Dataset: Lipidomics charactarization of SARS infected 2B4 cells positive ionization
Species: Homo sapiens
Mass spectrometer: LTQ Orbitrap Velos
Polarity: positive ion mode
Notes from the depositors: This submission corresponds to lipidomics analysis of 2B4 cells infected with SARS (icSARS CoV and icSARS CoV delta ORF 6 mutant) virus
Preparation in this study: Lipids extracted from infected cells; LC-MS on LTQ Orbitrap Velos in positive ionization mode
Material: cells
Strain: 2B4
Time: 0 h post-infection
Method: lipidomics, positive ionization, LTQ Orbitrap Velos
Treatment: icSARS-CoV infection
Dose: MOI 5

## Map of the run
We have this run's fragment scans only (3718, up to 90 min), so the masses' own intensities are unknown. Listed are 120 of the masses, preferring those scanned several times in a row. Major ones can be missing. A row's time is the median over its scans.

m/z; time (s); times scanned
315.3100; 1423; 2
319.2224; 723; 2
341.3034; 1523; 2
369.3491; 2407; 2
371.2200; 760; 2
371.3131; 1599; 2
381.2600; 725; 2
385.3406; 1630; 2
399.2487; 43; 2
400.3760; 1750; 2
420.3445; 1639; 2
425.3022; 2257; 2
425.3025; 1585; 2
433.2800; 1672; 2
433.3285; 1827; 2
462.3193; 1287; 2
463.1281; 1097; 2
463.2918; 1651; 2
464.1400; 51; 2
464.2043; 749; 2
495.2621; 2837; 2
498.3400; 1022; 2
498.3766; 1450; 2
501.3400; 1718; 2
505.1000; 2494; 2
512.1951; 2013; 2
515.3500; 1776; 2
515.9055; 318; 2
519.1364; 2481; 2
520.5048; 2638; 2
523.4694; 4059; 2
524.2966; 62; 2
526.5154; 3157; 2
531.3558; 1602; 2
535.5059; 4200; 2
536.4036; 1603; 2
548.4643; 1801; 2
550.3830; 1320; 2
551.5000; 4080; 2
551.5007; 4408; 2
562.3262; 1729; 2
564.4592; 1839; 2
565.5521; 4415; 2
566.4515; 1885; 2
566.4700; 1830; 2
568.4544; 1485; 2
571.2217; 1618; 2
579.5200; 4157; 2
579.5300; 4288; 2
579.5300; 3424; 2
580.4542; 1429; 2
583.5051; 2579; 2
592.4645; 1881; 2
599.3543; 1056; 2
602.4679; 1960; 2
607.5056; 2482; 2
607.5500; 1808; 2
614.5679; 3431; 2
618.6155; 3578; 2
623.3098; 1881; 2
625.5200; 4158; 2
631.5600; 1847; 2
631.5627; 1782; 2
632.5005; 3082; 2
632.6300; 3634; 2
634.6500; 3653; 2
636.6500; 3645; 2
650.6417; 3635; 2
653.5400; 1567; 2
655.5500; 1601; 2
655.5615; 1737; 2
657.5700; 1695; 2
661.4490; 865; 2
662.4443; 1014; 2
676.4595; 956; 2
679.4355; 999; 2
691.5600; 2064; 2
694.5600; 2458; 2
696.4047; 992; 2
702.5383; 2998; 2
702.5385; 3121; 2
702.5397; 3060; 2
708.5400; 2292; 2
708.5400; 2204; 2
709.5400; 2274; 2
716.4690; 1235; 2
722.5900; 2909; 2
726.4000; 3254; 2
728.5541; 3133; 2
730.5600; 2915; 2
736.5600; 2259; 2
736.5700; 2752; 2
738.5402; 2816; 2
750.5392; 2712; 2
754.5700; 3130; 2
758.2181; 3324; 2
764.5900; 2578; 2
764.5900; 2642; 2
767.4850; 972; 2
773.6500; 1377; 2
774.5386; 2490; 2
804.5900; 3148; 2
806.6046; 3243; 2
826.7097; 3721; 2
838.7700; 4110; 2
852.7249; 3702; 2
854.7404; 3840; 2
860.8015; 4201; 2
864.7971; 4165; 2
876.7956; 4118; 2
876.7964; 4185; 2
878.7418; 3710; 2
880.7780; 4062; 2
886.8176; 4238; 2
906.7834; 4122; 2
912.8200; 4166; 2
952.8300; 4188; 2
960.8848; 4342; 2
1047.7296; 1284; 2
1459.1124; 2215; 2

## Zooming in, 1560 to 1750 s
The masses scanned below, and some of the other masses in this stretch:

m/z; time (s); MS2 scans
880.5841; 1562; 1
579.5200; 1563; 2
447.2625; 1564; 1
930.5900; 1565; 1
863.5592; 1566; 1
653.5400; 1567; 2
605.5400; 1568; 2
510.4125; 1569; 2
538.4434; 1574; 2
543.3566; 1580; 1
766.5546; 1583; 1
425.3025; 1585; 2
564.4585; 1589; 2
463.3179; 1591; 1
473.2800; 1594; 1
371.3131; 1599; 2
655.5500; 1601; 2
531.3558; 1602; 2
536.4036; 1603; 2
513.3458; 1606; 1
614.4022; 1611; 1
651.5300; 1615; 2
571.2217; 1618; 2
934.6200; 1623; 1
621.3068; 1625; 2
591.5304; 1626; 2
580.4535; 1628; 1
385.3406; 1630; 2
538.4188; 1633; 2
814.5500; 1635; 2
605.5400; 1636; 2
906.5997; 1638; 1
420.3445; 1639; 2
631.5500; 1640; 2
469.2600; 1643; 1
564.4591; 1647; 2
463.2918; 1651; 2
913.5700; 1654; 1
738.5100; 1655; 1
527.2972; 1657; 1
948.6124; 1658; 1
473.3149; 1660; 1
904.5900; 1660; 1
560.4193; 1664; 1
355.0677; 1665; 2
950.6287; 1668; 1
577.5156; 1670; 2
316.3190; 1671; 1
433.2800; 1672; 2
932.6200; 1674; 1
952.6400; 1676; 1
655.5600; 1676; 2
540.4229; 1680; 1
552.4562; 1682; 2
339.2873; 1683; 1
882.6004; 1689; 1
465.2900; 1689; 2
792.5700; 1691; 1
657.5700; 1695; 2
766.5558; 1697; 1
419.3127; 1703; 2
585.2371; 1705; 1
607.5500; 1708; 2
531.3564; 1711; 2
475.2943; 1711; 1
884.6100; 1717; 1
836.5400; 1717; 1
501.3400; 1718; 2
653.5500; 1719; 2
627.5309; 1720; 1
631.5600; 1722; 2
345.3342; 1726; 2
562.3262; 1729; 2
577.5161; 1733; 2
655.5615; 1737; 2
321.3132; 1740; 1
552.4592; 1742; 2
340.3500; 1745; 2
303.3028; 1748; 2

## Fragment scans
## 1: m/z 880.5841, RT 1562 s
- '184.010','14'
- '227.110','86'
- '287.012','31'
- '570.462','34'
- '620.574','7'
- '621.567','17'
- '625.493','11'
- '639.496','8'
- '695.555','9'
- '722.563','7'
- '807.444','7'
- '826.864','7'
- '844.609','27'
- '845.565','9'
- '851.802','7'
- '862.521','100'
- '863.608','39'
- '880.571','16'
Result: Tentative composition C45H87NO13P+. A better scan would help confirm this. Much of the strong signal is not assigned to this ion.

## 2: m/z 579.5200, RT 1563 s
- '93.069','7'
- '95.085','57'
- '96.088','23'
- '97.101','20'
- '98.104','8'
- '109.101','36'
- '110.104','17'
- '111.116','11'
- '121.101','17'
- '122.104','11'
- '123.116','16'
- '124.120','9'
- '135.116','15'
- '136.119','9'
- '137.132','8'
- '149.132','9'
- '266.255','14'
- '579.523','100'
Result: By mass alone: 149.132 C11H17+, 137.132 C10H17+, 135.116 C10H15+, 123.116 C9H15+, 121.101 C9H13+, 111.116 C8H15+, 109.101 C8H13+, 97.101 C7H13+, 95.085 C7H11+, 93.069 C7H9+.

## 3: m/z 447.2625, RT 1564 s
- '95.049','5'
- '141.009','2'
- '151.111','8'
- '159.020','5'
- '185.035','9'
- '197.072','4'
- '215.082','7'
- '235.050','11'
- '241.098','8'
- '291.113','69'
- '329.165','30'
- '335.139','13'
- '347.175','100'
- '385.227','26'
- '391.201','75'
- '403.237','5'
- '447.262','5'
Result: Tentative composition C26H40O4P+. Confidence 0.56.
Annotated peaks: 95.049 C6H7O+; 151.111 C10H15O+; 159.020 C6H8O3P+; 185.035 C8H10O3P+; 215.082 C10H16O3P+; 235.050 C12H12O3P+; 241.098 C12H18O3P+; 291.113 C16H20O3P+; 335.139 C18H24O4P+; 347.175 C20H28O3P+; 391.201 C22H32O4P+ (loss of C4H8); 403.237 C24H36O3P+ (loss of C2H4O); 447.262 precursor

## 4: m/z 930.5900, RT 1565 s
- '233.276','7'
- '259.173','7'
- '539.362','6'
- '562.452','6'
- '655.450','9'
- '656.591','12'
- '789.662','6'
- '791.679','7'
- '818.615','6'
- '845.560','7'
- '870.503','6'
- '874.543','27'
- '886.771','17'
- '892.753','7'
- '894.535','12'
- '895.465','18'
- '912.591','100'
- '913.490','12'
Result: Tentative composition C52H84NO13+.

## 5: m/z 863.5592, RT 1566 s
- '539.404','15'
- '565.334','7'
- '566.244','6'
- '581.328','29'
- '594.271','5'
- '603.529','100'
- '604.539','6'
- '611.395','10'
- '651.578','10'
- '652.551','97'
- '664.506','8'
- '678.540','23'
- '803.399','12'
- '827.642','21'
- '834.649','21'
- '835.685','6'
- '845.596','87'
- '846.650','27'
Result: Tentative composition C45H84O13P+. Confidence 0.58.
Annotated peaks: 539.404 C28H60O7P+; 565.334 C24H54O12P+; 581.328 C24H54O13P+; 603.529 C39H71O4+; 651.578 C41H80O3P+; 678.540 C41H74O7+•

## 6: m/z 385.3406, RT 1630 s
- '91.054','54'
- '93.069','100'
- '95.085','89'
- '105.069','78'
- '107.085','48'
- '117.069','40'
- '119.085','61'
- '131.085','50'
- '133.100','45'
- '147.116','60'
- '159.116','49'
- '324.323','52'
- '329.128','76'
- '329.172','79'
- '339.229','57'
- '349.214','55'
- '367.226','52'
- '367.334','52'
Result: By mass alone: 159.116 C12H15+, 147.116 C11H15+, 133.100 C10H13+, 131.085 C10H11+, 119.085 C9H11+, 117.069 C9H9+, 107.085 C8H11+, 105.069 C8H9+, 95.085 C7H11+, 93.069 C7H9+, 91.054 C7H7+. Commonly read as 91.054 (benzyl or tropylium), though other structures fit.

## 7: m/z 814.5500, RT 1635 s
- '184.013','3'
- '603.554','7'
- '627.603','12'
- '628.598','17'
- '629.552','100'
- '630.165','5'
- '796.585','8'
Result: Tentative composition C42H82NNaO10P+. This ion alone may not settle the call.

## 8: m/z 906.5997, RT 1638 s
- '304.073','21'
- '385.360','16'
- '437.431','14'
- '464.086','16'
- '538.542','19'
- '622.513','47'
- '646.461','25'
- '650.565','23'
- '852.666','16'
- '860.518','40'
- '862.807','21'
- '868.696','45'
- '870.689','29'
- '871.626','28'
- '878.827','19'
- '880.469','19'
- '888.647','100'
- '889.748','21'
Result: Tentative composition C47H89NO13P+. This ion alone may not settle the call. Much of the strong signal is not assigned to this ion.

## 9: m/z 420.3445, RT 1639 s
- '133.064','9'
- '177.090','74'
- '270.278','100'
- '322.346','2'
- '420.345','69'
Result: Tentative composition C26H46NO3+. Confidence 0.79. Likely class: Benzene and substituted derivatives.
Annotated peaks: 133.064 C9H9O+; 177.090 C11H13O2+; 270.278 C17H36NO+; 420.345 precursor

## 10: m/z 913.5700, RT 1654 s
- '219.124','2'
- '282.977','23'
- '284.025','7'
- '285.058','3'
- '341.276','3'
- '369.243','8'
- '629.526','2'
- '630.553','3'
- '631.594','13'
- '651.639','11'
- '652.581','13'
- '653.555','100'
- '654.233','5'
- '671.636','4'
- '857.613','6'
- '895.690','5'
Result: Probably PI 38:2, C47H87O13P, as [M+Na]+. A better scan would help confirm this. Confidence 0.75.
Annotated peaks: 653.555 C38H79NaO4P+

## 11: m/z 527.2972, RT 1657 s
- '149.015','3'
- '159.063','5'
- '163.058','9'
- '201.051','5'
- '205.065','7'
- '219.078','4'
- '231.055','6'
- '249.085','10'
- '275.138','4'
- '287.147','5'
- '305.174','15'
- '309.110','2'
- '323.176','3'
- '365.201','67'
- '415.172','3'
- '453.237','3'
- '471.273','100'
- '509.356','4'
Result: C31H43O7+; most likely C31H42O7 as [M+H]+. No structure assigned. A better scan would help confirm this. Confidence 0.80.
Structure candidates, most likely first: CC(C)(C)c1cc(CCC(=O)OCC2(COC(=O)CCc3ccc(O)c(C(C)(C)C)c3)COC2)ccc1O as [M+H]+ (in silico) (14%); CC(C)(C)c1cc(CCC(=O)OCC(CO)(CO)COC(=O)CCc2ccc(O)c(C(C)(C)C)c2)ccc1O as [M+H-H2O]+ (8%); other (78%)
Annotated peaks: 287.147 C14H23O6+; 305.174 C18H25O4+; 471.273 C28H39O6+ (loss of C3H4O)

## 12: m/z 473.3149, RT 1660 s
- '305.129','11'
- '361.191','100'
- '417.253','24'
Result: Tentative composition C29H46O3P+. Confidence 0.72. Likely class: Benzene and substituted derivatives.
Annotated peaks: 305.129 C17H22O3P+; 361.191 C21H30O3P+; 417.253 C25H38O3P+ (loss of C4H8)

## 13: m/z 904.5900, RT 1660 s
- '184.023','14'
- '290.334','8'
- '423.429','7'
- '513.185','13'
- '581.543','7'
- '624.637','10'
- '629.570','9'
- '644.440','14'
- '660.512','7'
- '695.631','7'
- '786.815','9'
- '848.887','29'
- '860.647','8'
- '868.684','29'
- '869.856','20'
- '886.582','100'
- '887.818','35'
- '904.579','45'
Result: Tentative composition C47H87NO13P+. A better scan would help confirm this.

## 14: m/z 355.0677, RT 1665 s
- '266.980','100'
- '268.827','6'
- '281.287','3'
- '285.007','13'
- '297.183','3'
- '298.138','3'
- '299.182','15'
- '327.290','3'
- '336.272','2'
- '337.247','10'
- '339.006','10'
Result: Reads as siloxane background ion. A better scan would help confirm this. Confidence 0.93.

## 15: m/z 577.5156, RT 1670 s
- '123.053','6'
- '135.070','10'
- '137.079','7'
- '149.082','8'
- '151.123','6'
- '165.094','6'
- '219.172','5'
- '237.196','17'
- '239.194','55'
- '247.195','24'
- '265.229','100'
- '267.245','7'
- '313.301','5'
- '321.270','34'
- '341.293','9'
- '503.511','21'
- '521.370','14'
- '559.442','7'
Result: Ion formula C37H69O4+; adduct and structure open. A better scan would help confirm this.

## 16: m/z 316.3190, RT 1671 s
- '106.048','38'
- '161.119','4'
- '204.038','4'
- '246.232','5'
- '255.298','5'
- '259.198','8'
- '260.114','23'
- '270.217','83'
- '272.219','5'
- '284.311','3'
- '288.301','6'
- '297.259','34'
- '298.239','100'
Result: Tentative composition C19H42NO2+. A better scan would help confirm this.

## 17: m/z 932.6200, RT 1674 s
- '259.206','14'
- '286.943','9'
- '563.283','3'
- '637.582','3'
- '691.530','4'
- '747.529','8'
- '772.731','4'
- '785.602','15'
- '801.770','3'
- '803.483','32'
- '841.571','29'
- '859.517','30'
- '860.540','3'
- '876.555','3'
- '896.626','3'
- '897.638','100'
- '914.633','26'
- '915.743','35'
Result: Tentative composition C49H91NO13P+. A better scan would help confirm this. Much of the strong signal is not assigned to this ion.

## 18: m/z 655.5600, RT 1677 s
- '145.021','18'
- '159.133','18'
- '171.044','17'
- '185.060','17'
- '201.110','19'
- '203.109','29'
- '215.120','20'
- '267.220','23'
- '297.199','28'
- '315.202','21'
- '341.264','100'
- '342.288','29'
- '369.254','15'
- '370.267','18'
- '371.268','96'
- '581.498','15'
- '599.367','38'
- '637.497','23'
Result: Ion formula C43H75O4+; adduct and structure open. A better scan would help confirm this. Much of the strong signal is not assigned to this ion.

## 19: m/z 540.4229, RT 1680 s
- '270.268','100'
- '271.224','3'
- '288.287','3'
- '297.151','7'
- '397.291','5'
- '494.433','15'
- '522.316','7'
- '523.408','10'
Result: Tentative composition C31H58NO6+. A better scan would help confirm this. Much of the strong signal is not assigned to this ion.

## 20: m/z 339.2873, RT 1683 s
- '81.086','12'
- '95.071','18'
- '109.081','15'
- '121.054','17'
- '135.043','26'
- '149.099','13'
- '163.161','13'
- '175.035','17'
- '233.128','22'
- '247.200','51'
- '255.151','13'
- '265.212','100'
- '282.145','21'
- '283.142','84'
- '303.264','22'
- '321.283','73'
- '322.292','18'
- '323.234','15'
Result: Ion formula C21H39O3+; adduct and structure open. A better scan would help confirm this. Much of the strong signal is not assigned to this ion.

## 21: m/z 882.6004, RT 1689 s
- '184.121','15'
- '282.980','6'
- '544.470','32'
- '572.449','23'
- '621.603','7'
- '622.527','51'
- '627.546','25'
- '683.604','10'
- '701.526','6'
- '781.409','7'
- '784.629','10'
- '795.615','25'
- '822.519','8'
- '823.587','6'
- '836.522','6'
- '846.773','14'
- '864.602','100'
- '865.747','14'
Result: Tentative composition C45H89NO13P+. This ion alone may not settle the call.

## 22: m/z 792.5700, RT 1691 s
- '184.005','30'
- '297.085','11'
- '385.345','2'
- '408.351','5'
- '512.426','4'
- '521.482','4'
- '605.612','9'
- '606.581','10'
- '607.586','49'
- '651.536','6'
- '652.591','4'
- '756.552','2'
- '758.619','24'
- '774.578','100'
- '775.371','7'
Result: Tentative composition C42H83NO10P+. Much of the strong signal is not assigned to this ion.

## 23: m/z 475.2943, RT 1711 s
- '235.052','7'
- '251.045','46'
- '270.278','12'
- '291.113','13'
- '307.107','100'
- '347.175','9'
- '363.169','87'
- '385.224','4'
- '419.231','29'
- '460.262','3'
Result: C28H44O4P+; most likely C28H43O4P as [M+H]+. No structure assigned. Confidence 0.97. Likely class: Organic phosphoric acids and derivatives.
Structure candidates for C28H43O4P [M+H]+, most likely first: bis(2,4-ditert-butylphenyl) hydrogen phosphate, CC(C)(C)c1ccc(OP(=O)(O)Oc2ccc(C(C)(C)C)cc2C(C)(C)C)c(C(C)(C)C)c1 (35%); other (65%)
Annotated peaks: 235.052 C12H12O3P+; 251.045 C12H12O4P+; 291.113 C16H20O3P+; 307.107 C16H20O4P+; 347.175 C20H28O3P+; 363.169 C20H28O4P+; 419.231 C24H36O4P+ (loss of C4H8)

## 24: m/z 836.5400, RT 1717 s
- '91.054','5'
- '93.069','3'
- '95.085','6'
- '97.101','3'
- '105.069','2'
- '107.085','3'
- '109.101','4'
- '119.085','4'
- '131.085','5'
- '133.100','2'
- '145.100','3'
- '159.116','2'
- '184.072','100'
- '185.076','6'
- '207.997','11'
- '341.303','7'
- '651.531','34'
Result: Level 3: PS 40:6 | C46H78NO10P | [M+H]+.
Annotated peaks: 91.054 C7H7+; 95.085 C7H11+; 109.101 C8H13+; 131.085 C10H11+; 341.303 C21H41O3+

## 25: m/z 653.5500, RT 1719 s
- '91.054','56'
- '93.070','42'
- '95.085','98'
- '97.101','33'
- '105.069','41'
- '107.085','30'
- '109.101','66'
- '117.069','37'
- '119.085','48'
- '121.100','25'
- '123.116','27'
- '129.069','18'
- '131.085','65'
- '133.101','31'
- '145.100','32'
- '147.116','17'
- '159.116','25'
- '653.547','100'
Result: Ion formula C43H73O4+; adduct and structure open. Confidence 0.98. Likely class: Glycerolipids.
Annotated peaks: 91.054 C7H7+; 93.070 C7H9+; 95.085 C7H11+; 97.101 C7H13+; 105.069 C8H9+; 107.085 C8H11+; 109.101 C8H13+; 117.069 C9H9+; 119.085 C9H11+; 121.100 C9H13+; 123.116 C9H15+; 129.069 C10H9+; 131.085 C10H11+; 133.101 C10H13+; 145.100 C11H13+; 147.116 C11H15+; 159.116 C12H15+; 653.547 precursor

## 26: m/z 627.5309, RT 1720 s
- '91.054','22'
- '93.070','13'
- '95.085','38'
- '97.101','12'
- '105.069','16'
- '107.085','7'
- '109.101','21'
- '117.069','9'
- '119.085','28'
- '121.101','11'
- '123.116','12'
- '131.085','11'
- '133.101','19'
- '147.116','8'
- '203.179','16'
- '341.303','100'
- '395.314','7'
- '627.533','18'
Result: C41H71O4+; most likely C41H72O5 as [M+H-H2O]+. No structure assigned. Confidence 0.95. Likely class: Glycerolipids.
Annotated peaks: 91.054 C7H7+; 93.070 C7H9+; 95.085 C7H11+; 97.101 C7H13+; 105.069 C8H9+; 107.085 C8H11+; 109.101 C8H13+; 117.069 C9H9+; 119.085 C9H11+; 121.101 C9H13+; 123.116 C9H15+; 131.085 C10H11+; 133.101 C10H13+; 147.116 C11H15+; 203.179 C15H23+; 341.303 C21H41O3+; 395.314 C24H43O4+; 627.533 precursor

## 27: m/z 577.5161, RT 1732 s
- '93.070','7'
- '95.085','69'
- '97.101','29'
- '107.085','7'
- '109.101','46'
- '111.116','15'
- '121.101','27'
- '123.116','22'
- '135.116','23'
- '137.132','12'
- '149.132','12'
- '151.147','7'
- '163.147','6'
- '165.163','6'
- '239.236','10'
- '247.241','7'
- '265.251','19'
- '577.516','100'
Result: Ion formula C37H69O4+; adduct and structure open. Confidence 1.00.
Annotated peaks: 93.070 C7H9+; 95.085 C7H11+; 97.101 C7H13+; 107.085 C8H11+; 109.101 C8H13+; 111.116 C8H15+; 121.101 C9H13+; 123.116 C9H15+; 135.116 C10H15+; 137.132 C10H17+; 149.132 C11H17+; 151.147 C11H19+; 163.147 C12H19+; 165.163 C12H21+; 239.236 C16H31O+; 247.241 C18H31+; 265.251 C18H33O+; 577.516 precursor

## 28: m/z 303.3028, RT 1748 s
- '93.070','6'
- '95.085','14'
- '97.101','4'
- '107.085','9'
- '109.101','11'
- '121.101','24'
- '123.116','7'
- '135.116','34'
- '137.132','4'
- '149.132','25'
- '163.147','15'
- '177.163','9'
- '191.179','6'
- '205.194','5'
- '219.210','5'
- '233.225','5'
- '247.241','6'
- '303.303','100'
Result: Ion formula C22H39+; adduct and structure open. Confidence 1.00.
Structure candidates for C22H38 [M+H]+, most likely first: CCC=CCC=CCC=CCC=CCCCCCCCCC (in silico) (11%); other (89%)
Annotated peaks: 93.070 C7H9+; 95.085 C7H11+; 97.101 C7H13+; 107.085 C8H11+; 109.101 C8H13+; 121.101 C9H13+; 123.116 C9H15+; 135.116 C10H15+; 137.132 C10H17+; 149.132 C11H17+; 163.147 C12H19+; 177.163 C13H21+; 191.179 C14H23+; 205.194 C15H25+ (loss of C7H14); 219.210 C16H27+ (loss of C6H12); 233.225 C17H29+ (loss of C5H10); 247.241 C18H31+ (loss of C4H8); 303.303 precursor

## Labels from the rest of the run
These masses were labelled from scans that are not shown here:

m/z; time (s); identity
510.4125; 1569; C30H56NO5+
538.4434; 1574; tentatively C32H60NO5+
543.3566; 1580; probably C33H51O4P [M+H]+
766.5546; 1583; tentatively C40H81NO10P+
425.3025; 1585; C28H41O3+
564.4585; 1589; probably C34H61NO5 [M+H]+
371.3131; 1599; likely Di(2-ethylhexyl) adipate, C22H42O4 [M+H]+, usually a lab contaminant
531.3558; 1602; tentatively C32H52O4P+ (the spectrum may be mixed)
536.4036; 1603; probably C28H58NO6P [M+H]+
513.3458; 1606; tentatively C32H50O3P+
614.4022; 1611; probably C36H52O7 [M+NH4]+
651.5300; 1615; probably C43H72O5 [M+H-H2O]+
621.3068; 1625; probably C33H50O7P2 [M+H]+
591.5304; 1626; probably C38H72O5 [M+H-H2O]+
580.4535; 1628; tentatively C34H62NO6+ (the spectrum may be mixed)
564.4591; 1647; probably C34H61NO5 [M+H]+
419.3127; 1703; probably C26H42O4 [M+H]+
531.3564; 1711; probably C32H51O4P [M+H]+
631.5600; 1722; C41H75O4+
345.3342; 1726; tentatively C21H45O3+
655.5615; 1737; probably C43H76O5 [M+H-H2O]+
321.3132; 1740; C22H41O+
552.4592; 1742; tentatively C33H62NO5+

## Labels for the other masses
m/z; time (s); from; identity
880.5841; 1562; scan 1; tentatively C45H87NO13P+ (the spectrum may be mixed)
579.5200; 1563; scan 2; not assigned
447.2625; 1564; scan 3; tentatively C26H40O4P+
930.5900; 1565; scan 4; tentatively C52H84NO13+
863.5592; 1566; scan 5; tentatively C45H84O13P+
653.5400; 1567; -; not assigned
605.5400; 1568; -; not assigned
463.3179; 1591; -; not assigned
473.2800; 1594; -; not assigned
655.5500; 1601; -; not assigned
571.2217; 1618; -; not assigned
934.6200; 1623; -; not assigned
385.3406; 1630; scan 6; not assigned
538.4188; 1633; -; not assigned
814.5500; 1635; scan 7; tentatively C42H82NNaO10P+
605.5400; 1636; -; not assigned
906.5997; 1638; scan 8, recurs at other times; tentatively C47H89NO13P+ (the spectrum may be mixed) (perhaps background, or a peak's tail)
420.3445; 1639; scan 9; tentatively C26H46NO3+
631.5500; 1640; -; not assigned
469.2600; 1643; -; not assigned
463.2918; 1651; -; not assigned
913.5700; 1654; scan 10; likely PI 38:2, C47H87O13P [M+Na]+
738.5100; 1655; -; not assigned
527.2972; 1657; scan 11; probably C31H42O7 [M+H]+
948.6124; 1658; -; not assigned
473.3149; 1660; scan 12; tentatively C29H46O3P+
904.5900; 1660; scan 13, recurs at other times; tentatively C47H87NO13P+ (perhaps background, or a peak's tail)
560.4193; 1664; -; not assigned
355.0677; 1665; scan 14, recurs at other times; probably a siloxane background ion (perhaps background, or a peak's tail)
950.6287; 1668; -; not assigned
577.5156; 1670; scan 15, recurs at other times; probably C37H69O4+ (perhaps background, or a peak's tail)
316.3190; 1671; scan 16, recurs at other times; tentatively C19H42NO2+ (perhaps background, or a peak's tail)
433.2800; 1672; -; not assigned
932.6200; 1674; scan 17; tentatively C49H91NO13P+ (the spectrum may be mixed)
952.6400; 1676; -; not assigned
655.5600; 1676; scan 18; probably C43H75O4+ (the spectrum may be mixed)
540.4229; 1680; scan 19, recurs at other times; tentatively C31H58NO6+ (the spectrum may be mixed) (perhaps background, or a peak's tail)
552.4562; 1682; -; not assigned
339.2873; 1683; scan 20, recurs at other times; probably C21H39O3+ (the spectrum may be mixed) (perhaps background, or a peak's tail)
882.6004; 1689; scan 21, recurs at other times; tentatively C45H89NO13P+ (perhaps background, or a peak's tail)
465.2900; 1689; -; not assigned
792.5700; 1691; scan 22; tentatively C42H83NO10P+ (the spectrum may be mixed)
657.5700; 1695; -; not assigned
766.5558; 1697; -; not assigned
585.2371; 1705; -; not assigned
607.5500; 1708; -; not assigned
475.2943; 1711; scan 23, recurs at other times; probably C28H43O4P [M+H]+ (perhaps background, or a peak's tail)
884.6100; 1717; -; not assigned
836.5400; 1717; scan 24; PS 40:6, C46H78NO10P [M+H]+
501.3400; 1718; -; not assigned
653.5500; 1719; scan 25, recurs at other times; C43H73O4+ (perhaps background, or a peak's tail)
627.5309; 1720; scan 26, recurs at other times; probably C41H72O5 [M+H-H2O]+ (perhaps background, or a peak's tail)
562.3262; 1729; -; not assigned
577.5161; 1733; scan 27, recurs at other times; C37H69O4+ (perhaps background, or a peak's tail)
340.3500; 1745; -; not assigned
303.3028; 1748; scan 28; C22H39+